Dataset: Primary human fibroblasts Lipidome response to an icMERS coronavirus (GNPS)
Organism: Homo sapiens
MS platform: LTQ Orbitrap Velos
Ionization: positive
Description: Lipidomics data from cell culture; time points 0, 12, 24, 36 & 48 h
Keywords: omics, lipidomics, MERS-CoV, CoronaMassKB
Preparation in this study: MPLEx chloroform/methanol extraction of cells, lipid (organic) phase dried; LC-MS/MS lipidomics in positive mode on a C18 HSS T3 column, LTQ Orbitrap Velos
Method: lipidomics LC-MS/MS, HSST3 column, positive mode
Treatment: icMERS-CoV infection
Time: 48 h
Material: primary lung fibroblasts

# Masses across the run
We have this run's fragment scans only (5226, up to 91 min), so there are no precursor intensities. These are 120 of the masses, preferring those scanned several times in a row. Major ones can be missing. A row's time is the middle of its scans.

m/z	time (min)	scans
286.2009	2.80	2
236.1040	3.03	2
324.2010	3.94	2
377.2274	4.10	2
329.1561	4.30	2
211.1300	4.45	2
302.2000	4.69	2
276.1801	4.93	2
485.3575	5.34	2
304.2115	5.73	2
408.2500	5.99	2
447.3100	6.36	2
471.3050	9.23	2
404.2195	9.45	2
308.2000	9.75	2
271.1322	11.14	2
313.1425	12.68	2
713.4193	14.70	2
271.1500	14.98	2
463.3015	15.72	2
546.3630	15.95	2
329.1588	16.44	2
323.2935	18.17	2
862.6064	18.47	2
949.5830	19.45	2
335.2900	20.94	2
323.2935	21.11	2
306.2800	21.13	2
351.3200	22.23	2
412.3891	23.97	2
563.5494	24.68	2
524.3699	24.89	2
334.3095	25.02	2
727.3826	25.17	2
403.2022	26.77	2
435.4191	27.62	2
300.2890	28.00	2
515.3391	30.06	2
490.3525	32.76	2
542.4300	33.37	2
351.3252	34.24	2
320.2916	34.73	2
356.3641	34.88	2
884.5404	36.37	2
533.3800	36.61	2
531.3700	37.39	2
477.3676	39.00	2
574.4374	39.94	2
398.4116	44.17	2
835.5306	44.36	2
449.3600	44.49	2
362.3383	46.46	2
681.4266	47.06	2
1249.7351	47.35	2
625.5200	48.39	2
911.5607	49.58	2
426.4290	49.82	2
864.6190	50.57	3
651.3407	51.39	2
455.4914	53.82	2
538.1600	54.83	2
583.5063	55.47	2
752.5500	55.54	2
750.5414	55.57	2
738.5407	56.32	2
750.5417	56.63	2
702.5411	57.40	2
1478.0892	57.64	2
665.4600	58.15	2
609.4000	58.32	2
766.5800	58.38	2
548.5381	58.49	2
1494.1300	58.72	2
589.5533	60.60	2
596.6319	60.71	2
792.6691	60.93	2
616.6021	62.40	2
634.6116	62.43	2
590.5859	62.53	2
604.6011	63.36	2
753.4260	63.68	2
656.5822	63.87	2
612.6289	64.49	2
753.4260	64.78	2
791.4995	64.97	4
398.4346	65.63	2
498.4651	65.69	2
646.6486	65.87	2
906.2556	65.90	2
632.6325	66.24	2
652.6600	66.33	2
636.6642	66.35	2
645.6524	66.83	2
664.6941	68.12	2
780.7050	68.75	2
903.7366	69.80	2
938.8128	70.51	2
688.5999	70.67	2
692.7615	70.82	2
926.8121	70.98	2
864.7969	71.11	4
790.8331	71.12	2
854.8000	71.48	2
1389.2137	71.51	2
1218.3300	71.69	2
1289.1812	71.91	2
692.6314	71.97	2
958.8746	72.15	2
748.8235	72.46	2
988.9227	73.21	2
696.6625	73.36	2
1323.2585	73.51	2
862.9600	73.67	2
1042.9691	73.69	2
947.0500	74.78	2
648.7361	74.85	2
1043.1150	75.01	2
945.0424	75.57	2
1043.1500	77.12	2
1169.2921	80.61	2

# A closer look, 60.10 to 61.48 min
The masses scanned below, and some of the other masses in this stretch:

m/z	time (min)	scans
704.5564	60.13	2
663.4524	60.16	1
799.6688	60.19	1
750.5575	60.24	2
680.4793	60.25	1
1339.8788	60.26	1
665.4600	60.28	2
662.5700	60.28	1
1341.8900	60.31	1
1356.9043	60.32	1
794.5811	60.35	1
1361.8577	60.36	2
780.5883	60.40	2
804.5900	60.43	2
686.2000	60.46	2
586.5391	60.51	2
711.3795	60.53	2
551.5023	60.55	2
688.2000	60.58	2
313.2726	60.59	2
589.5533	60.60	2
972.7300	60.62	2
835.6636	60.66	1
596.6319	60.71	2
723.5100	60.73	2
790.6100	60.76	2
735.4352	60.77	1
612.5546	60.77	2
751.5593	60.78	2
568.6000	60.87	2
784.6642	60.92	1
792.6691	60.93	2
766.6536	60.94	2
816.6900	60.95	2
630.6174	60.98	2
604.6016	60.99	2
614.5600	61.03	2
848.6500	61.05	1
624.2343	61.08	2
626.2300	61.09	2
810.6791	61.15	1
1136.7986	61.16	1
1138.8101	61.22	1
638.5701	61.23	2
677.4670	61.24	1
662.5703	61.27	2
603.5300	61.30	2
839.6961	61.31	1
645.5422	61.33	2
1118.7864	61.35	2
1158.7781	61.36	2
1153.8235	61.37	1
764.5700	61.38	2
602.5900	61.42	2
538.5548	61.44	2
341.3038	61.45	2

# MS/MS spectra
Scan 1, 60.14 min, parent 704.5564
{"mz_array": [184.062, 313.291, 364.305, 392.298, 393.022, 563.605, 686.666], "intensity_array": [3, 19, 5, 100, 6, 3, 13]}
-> Ion formula C39H79NO7P+; adduct and structure open. A better scan would help confirm this.

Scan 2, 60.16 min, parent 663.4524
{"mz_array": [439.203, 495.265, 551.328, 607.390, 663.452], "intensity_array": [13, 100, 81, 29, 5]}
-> [M+H]+ of C42H63O4P; probably Tris(2,4-di-tert-butylphenyl)phosphate, CC(C)(C)c1ccc(OP(=O)(Oc2ccc(C(C)(C)C)cc2C(C)(C)C)Oc2ccc(C(C)(C)C)cc2C(C)(C)C)c(C(C)(C)C)c1 or a near isomer. Estimated probability 0.75. Likely class: Organic phosphoric acids and derivatives.
Assigned peaks: 663.452: C42H64O4P+ (precursor); 607.390: C38H56O4P+ (C4H8 lost); 551.328: C34H48O4P+ (C8H16 lost); 495.265: C30H40O4P+ (C12H24 lost); 439.203: C26H32O4P+
Possible structures for C42H63O4P [M+H]+ (probability): 0.40 Tris(2,4-di-tert-butylphenyl)phosphate, CC(C)(C)c1ccc(OP(=O)(Oc2ccc(C(C)(C)C)cc2C(C)(C)C)Oc2ccc(C(C)(C)C)cc2C(C)(C)C)c(C(C)(C)C)c1; 0.04 tris(3,5-ditert-butylphenyl) phosphate, CC(C)(C)c1cc(OP(=O)(Oc2cc(C(C)(C)C)cc(C(C)(C)C)c2)Oc2cc(C(C)(C)C)cc(C(C)(C)C)c2)cc(C(C)(C)C)c1; 0.56 something else

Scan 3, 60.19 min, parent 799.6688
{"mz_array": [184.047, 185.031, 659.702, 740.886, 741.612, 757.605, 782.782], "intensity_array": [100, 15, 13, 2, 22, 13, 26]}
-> Ion formula probably C46H92N2O6P+. A better scan would help confirm this.

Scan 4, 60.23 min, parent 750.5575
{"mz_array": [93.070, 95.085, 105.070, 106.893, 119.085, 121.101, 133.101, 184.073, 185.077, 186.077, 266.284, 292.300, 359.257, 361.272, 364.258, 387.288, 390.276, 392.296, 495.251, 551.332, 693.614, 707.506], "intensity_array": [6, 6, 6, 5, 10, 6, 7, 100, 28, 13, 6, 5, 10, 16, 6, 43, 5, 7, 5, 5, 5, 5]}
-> By mass alone: 133.101 C10H13+, 121.101 C9H13+, 119.085 C9H11+, 105.070 C8H9+, 95.085 C7H11+, 93.070 C7H9+. Formula: undetermined. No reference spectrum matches.

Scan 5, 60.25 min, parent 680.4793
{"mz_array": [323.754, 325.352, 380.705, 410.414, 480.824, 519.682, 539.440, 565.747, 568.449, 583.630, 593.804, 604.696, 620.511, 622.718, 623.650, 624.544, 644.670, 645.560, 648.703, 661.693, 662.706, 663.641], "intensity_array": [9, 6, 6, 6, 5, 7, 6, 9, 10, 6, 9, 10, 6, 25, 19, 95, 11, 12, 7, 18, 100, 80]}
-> Ion formula probably C42H67NO4P+. This ion alone may not settle the call. Much of the strong signal is not assigned to this ion.

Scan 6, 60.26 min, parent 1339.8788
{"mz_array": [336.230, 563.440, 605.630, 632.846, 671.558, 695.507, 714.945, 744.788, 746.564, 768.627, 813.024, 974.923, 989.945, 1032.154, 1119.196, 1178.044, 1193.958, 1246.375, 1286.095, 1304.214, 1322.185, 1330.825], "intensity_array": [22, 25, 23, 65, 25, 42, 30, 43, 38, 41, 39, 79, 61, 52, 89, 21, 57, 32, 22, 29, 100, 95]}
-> Ion formula probably C68H127N2O23+. This ion alone may not settle the call. Much of the strong signal is not assigned to this ion.

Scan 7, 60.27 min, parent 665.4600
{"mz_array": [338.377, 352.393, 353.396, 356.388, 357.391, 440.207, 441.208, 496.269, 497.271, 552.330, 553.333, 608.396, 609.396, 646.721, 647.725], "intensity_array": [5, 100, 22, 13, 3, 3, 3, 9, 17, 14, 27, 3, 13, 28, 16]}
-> Ion formula probably C42H64O4P+. The selected precursor is its M+2 isotope peak.

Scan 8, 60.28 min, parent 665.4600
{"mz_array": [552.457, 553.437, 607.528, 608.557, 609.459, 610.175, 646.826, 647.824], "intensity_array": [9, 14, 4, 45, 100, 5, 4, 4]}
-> Ion formula probably C42H64O4P+. The selected precursor is its M+2 isotope peak.

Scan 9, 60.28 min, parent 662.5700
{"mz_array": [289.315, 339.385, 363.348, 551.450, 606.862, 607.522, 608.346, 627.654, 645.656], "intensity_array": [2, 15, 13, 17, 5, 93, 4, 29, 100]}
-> Ion formula probably C41H76NO5+. A better scan would help confirm this.

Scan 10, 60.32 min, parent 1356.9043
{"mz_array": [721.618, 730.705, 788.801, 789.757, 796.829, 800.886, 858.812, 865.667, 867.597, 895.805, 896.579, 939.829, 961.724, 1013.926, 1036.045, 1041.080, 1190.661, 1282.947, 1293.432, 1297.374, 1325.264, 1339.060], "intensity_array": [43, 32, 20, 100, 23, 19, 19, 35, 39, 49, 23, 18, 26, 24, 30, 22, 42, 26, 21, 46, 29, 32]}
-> Ion formula probably C68H130N3O23+. This ion alone may not settle the call. Much of the strong signal is not assigned to this ion.

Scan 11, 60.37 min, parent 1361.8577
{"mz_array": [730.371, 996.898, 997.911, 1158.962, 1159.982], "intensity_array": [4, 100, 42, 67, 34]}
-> [M+Na]+ of C68H126N2O23; a weak lead is CCCCCCCCCCCCCC=CC(O)C(COC1OC(CO)C(OC2OC(CO)C(OC3OC(CO)C(O)C(O)C3NC(C)=O)C(OC3OC(CO)C(O)C(O)C3O)C2O)C(O)C1O)NC(=O)CCCCCCCCCCCCCCCCCCCCCCC or something close to it. A better scan would help confirm this. Estimated probability 0.51.
Assigned peaks: 996.898: C64H118NO6+

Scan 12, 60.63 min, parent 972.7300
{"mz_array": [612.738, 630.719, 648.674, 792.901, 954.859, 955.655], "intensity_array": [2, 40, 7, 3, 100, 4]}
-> Ion formula probably C54H102NO13+. A better scan would help confirm this. Much of the strong signal is not assigned to this ion.

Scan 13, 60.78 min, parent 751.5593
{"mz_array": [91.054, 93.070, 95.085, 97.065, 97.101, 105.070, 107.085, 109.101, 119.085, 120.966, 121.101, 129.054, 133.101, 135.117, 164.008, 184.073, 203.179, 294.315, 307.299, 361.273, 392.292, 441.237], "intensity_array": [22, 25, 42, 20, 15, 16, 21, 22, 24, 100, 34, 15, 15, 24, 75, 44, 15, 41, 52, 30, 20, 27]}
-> By mass alone: 135.117 C10H15+, 133.101 C10H13+, 121.101 C9H13+, 119.085 C9H11+, 109.101 C8H13+, 107.085 C8H11+, 105.070 C8H9+, 97.101 C7H13+, 95.085 C7H11+, 93.070 C7H9+, 91.054 C7H7+. Often a marker: 91.054 (benzyl or tropylium); isomers are possible. Formula: undetermined. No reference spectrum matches.

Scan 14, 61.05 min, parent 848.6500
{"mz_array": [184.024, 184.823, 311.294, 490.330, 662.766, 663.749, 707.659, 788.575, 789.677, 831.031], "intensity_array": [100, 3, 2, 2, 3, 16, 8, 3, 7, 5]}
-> Ion formula probably C50H91NO7P+. A better scan would help confirm this.

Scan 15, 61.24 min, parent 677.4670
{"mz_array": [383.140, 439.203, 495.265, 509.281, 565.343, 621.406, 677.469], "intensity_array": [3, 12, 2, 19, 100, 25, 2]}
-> Ion formula probably C43H66O4P+. Estimated probability 0.52.
Assigned peaks: 677.469: C43H66O4P+ (precursor); 621.406: C39H58O4P+ (C4H8 lost); 565.343: C35H50O4P+ (C8H16 lost); 509.281: C31H42O4P+ (C12H24 lost); 439.203: C26H32O4P+

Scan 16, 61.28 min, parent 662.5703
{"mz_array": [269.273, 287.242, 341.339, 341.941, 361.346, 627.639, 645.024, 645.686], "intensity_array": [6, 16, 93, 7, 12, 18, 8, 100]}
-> Ion formula C41H76NO5+; adduct and structure open. A better scan would help confirm this. Much of the strong signal is not assigned to this ion.

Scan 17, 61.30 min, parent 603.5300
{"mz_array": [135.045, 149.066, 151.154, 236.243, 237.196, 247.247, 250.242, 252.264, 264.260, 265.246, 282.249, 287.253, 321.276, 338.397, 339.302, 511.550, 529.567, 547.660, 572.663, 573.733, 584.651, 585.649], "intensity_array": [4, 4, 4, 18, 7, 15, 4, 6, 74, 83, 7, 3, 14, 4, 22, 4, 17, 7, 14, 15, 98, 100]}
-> Ion formula probably C39H71O4+. A better scan would help confirm this. Much of the strong signal is not assigned to this ion.

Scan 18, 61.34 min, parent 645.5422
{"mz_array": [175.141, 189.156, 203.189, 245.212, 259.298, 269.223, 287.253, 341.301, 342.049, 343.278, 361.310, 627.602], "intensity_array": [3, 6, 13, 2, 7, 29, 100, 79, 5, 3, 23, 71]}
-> Ion formula C41H73O5+; adduct and structure open. A better scan would help confirm this. Much of the strong signal is not assigned to this ion.

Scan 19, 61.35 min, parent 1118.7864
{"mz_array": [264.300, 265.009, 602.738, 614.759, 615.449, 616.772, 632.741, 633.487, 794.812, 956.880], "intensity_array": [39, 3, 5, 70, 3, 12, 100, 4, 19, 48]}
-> Ion formula C60H112NO17+; adduct and structure open. A better scan would help confirm this. Much of the strong signal is not assigned to this ion.

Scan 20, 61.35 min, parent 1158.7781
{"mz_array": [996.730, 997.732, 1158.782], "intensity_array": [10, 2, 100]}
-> [M+Na]+ of C60H113NO18; a weak lead is CCCCCCCCCCCCCC=CC(O)C(COC1OC(CO)C(O)C(OC2OC(CO)C(O)C(O)C2O)C1OC1OC(CO)C(O)C(O)C1O)NC(=O)CCCCCCCCCCCCCCCCCCCCCCC or something close to it. Estimated probability 0.52.
Assigned peaks: 1158.782: C60H113NNaO18+ (precursor); 996.730: C54H103NNaO13+ (C6H10O5 lost)
Possible structures for C60H113NO18 [M+Na]+ (probability): 0.28 CCCCCCCCCCCCCC=CC(O)C(COC1OC(CO)C(O)C(OC2OC(CO)C(O)C(O)C2O)C1OC1OC(CO)C(O)C(O)C1O)NC(=O)CCCCCCCCCCCCCCCCCCCCCCC; 0.09 CCCCCCCCCCCCCC=CC(O)C(COC1OC(COC2OC(CO)C(OC3OC(CO)C(O)C(O)C3O)C(O)C2O)C(O)C(O)C1O)NC(=O)CCCCCCCCCCCCCCCCCCCCCCC; 0.07 CCCCCCCCCCCCCC=CC(O)C(COC1OC(CO)C(OC2OC(CO)C(OC3OC(CO)C(O)C(O)C3O)C(O)C2O)C(O)C1O)NC(=O)CCCCCCCCCCCCCCCCCCCCCCC; 0.05 iGb3Cer d18:1/24:0, CCCCCCCCCCCCCC=CC(O)C(COC1OC(CO)C(OC2OC(CO)C(O)C(OC3OC(CO)C(O)C(O)C3O)C2O)C(O)C1O)NC(=O)CCCCCCCCCCCCCCCCCCCCCCC; 0.51 something else

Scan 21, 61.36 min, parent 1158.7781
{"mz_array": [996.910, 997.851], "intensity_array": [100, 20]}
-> Ion formula probably C60H113NNaO18+. A better scan would help confirm this.

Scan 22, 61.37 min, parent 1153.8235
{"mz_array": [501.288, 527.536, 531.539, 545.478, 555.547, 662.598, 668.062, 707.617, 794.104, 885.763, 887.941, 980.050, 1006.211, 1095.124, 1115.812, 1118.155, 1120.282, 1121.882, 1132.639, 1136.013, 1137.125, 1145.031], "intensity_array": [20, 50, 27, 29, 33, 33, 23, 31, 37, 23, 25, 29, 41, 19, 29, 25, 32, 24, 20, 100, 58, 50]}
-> Elutes with scan 20, and together they fit one molecule, C60H113NO18, as [M+Na]+ there and [M+NH4]+ here. So this ion is probably C60H117N2O18+.

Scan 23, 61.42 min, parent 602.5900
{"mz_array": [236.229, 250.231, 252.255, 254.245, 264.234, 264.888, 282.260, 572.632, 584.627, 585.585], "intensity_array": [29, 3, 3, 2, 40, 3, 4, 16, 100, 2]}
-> Reads as inorganic or metal-containing ion. A better scan would help confirm this. Estimated probability 0.63.

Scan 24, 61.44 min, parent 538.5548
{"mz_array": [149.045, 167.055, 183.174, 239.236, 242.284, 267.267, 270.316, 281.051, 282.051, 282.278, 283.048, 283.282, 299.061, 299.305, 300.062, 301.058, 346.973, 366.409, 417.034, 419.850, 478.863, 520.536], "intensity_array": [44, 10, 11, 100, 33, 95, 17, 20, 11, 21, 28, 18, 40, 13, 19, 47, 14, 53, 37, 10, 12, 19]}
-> Formula: undetermined. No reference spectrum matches.

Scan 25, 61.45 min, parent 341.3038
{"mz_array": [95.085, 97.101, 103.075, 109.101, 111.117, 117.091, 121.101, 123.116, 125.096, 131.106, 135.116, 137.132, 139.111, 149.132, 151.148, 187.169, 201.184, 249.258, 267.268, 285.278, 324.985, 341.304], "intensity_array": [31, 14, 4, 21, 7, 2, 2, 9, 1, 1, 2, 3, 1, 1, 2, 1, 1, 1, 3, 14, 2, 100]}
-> Ion formula C21H41O3+; adduct and structure open. Estimated probability 1.00.
Assigned peaks: 341.304: C21H41O3+ (precursor); 285.278: C18H37O2+ (C3H4O lost); 267.268: C18H35O+ (C3H6O2 lost); 151.148: C11H19+ (C10H22O3 lost); 139.111: C9H15O+; 137.132: C10H17+; 135.116: C10H15+; 131.106: C7H15O2+; 123.116: C9H15+; 121.101: C9H13+; 117.091: C6H13O2+; 111.117: C8H15+; 109.101: C8H13+; 103.075: C5H11O2+; 97.101: C7H13+; 95.085: C7H11+

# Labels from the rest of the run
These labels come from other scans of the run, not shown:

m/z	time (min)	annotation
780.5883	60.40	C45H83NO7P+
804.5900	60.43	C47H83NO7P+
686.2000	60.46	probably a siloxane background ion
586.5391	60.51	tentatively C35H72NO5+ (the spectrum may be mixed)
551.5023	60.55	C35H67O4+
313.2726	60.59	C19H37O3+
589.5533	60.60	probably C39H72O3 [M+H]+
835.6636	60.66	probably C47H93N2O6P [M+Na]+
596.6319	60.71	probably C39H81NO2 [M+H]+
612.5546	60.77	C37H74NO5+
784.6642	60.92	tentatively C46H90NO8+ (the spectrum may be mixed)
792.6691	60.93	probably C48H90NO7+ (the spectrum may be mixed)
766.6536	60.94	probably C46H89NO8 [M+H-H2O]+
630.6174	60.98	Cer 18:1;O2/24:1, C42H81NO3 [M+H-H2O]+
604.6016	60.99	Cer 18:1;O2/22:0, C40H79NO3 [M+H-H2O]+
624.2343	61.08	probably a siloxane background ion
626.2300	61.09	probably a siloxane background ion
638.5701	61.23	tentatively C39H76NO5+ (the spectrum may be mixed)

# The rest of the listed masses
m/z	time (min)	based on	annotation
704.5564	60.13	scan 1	probably C39H79NO7P+
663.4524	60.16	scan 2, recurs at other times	likely Tris(2,4-di-tert-butylphenyl)phosphate or an isomer, C42H63O4P [M+H]+, usually a lab contaminant (perhaps background, or a peak's tail)
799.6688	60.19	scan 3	tentatively C46H92N2O6P+
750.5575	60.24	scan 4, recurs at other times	unassigned (perhaps background, or a peak's tail)
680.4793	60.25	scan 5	tentatively C42H67NO4P+ (the spectrum may be mixed)
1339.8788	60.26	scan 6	tentatively C68H127N2O23+ (the spectrum may be mixed)
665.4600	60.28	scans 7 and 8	perhaps an isotope peak of C42H64O4P+
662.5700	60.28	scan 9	tentatively C41H76NO5+
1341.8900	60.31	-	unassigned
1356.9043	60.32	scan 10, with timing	probably [M+NH4]+ of the molecule that gives 1361.8577 (C68H126N2O23)
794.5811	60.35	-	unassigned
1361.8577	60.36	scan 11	tentatively CCCCCCCCCCCCCC=CC(O)C(COC1OC(CO)C(OC2OC(CO)C(OC3OC(CO)C(O)C(O)C3NC(C)=O)C(OC3OC(CO)C(O)C(O)C3O)C2O)C(O)C1O)NC(=O)CCCCCCCCCCCCCCCCCCCCCCC or an isomer, C68H126N2O23 [M+Na]+
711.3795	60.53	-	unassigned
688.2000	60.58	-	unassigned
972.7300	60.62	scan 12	tentatively C54H102NO13+ (the spectrum may be mixed)
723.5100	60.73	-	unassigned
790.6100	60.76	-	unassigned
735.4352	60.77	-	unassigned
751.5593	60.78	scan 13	unassigned
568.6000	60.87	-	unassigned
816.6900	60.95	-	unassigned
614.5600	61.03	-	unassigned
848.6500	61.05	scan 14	tentatively C50H91NO7P+
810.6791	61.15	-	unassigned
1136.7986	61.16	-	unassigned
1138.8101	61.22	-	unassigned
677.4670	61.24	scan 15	tentatively C43H66O4P+
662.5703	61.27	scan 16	probably C41H76NO5+ (the spectrum may be mixed)
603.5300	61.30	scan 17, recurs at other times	tentatively C39H71O4+ (the spectrum may be mixed) (perhaps background, or a peak's tail)
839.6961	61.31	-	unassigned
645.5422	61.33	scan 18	probably C41H73O5+ (the spectrum may be mixed)
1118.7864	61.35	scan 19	probably C60H112NO17+ (the spectrum may be mixed)
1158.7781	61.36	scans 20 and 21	tentatively CCCCCCCCCCCCCC=CC(O)C(COC1OC(CO)C(O)C(OC2OC(CO)C(O)C(O)C2O)C1OC1OC(CO)C(O)C(O)C1O)NC(=O)CCCCCCCCCCCCCCCCCCCCCCC or an isomer, C60H113NO18 [M+Na]+
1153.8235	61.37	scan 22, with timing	probably [M+NH4]+ of the molecule that gives 1158.7781 (C60H113NO18)
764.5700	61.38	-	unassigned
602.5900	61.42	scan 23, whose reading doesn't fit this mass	unassigned
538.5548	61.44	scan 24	unassigned
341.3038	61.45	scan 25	C21H41O3+

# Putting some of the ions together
- At 60.36 min, 2 masses probably come from one molecule, tentatively CCCCCCCCCCCCCC=CC(O)C(COC1OC(CO)C(OC2OC(CO)C(OC3OC(CO)C(O)C(O)C3NC(C)=O)C(OC3OC(CO)C(O)C(O)C3O)C2O)C(O)C1O)NC(=O)CCCCCCCCCCCCCCCCCCCCCCC or an isomer (C68H126N2O23): 1361.8577 [M+Na]+ and 1356.9043 [M+NH4]+.
- At 61.36 min, 2 masses probably come from one molecule, tentatively CCCCCCCCCCCCCC=CC(O)C(COC1OC(CO)C(O)C(OC2OC(CO)C(O)C(O)C2O)C1OC1OC(CO)C(O)C(O)C1O)NC(=O)CCCCCCCCCCCCCCCCCCCCCCC or an isomer (C60H113NO18): 1158.7781 [M+Na]+ and 1153.8235 [M+NH4]+.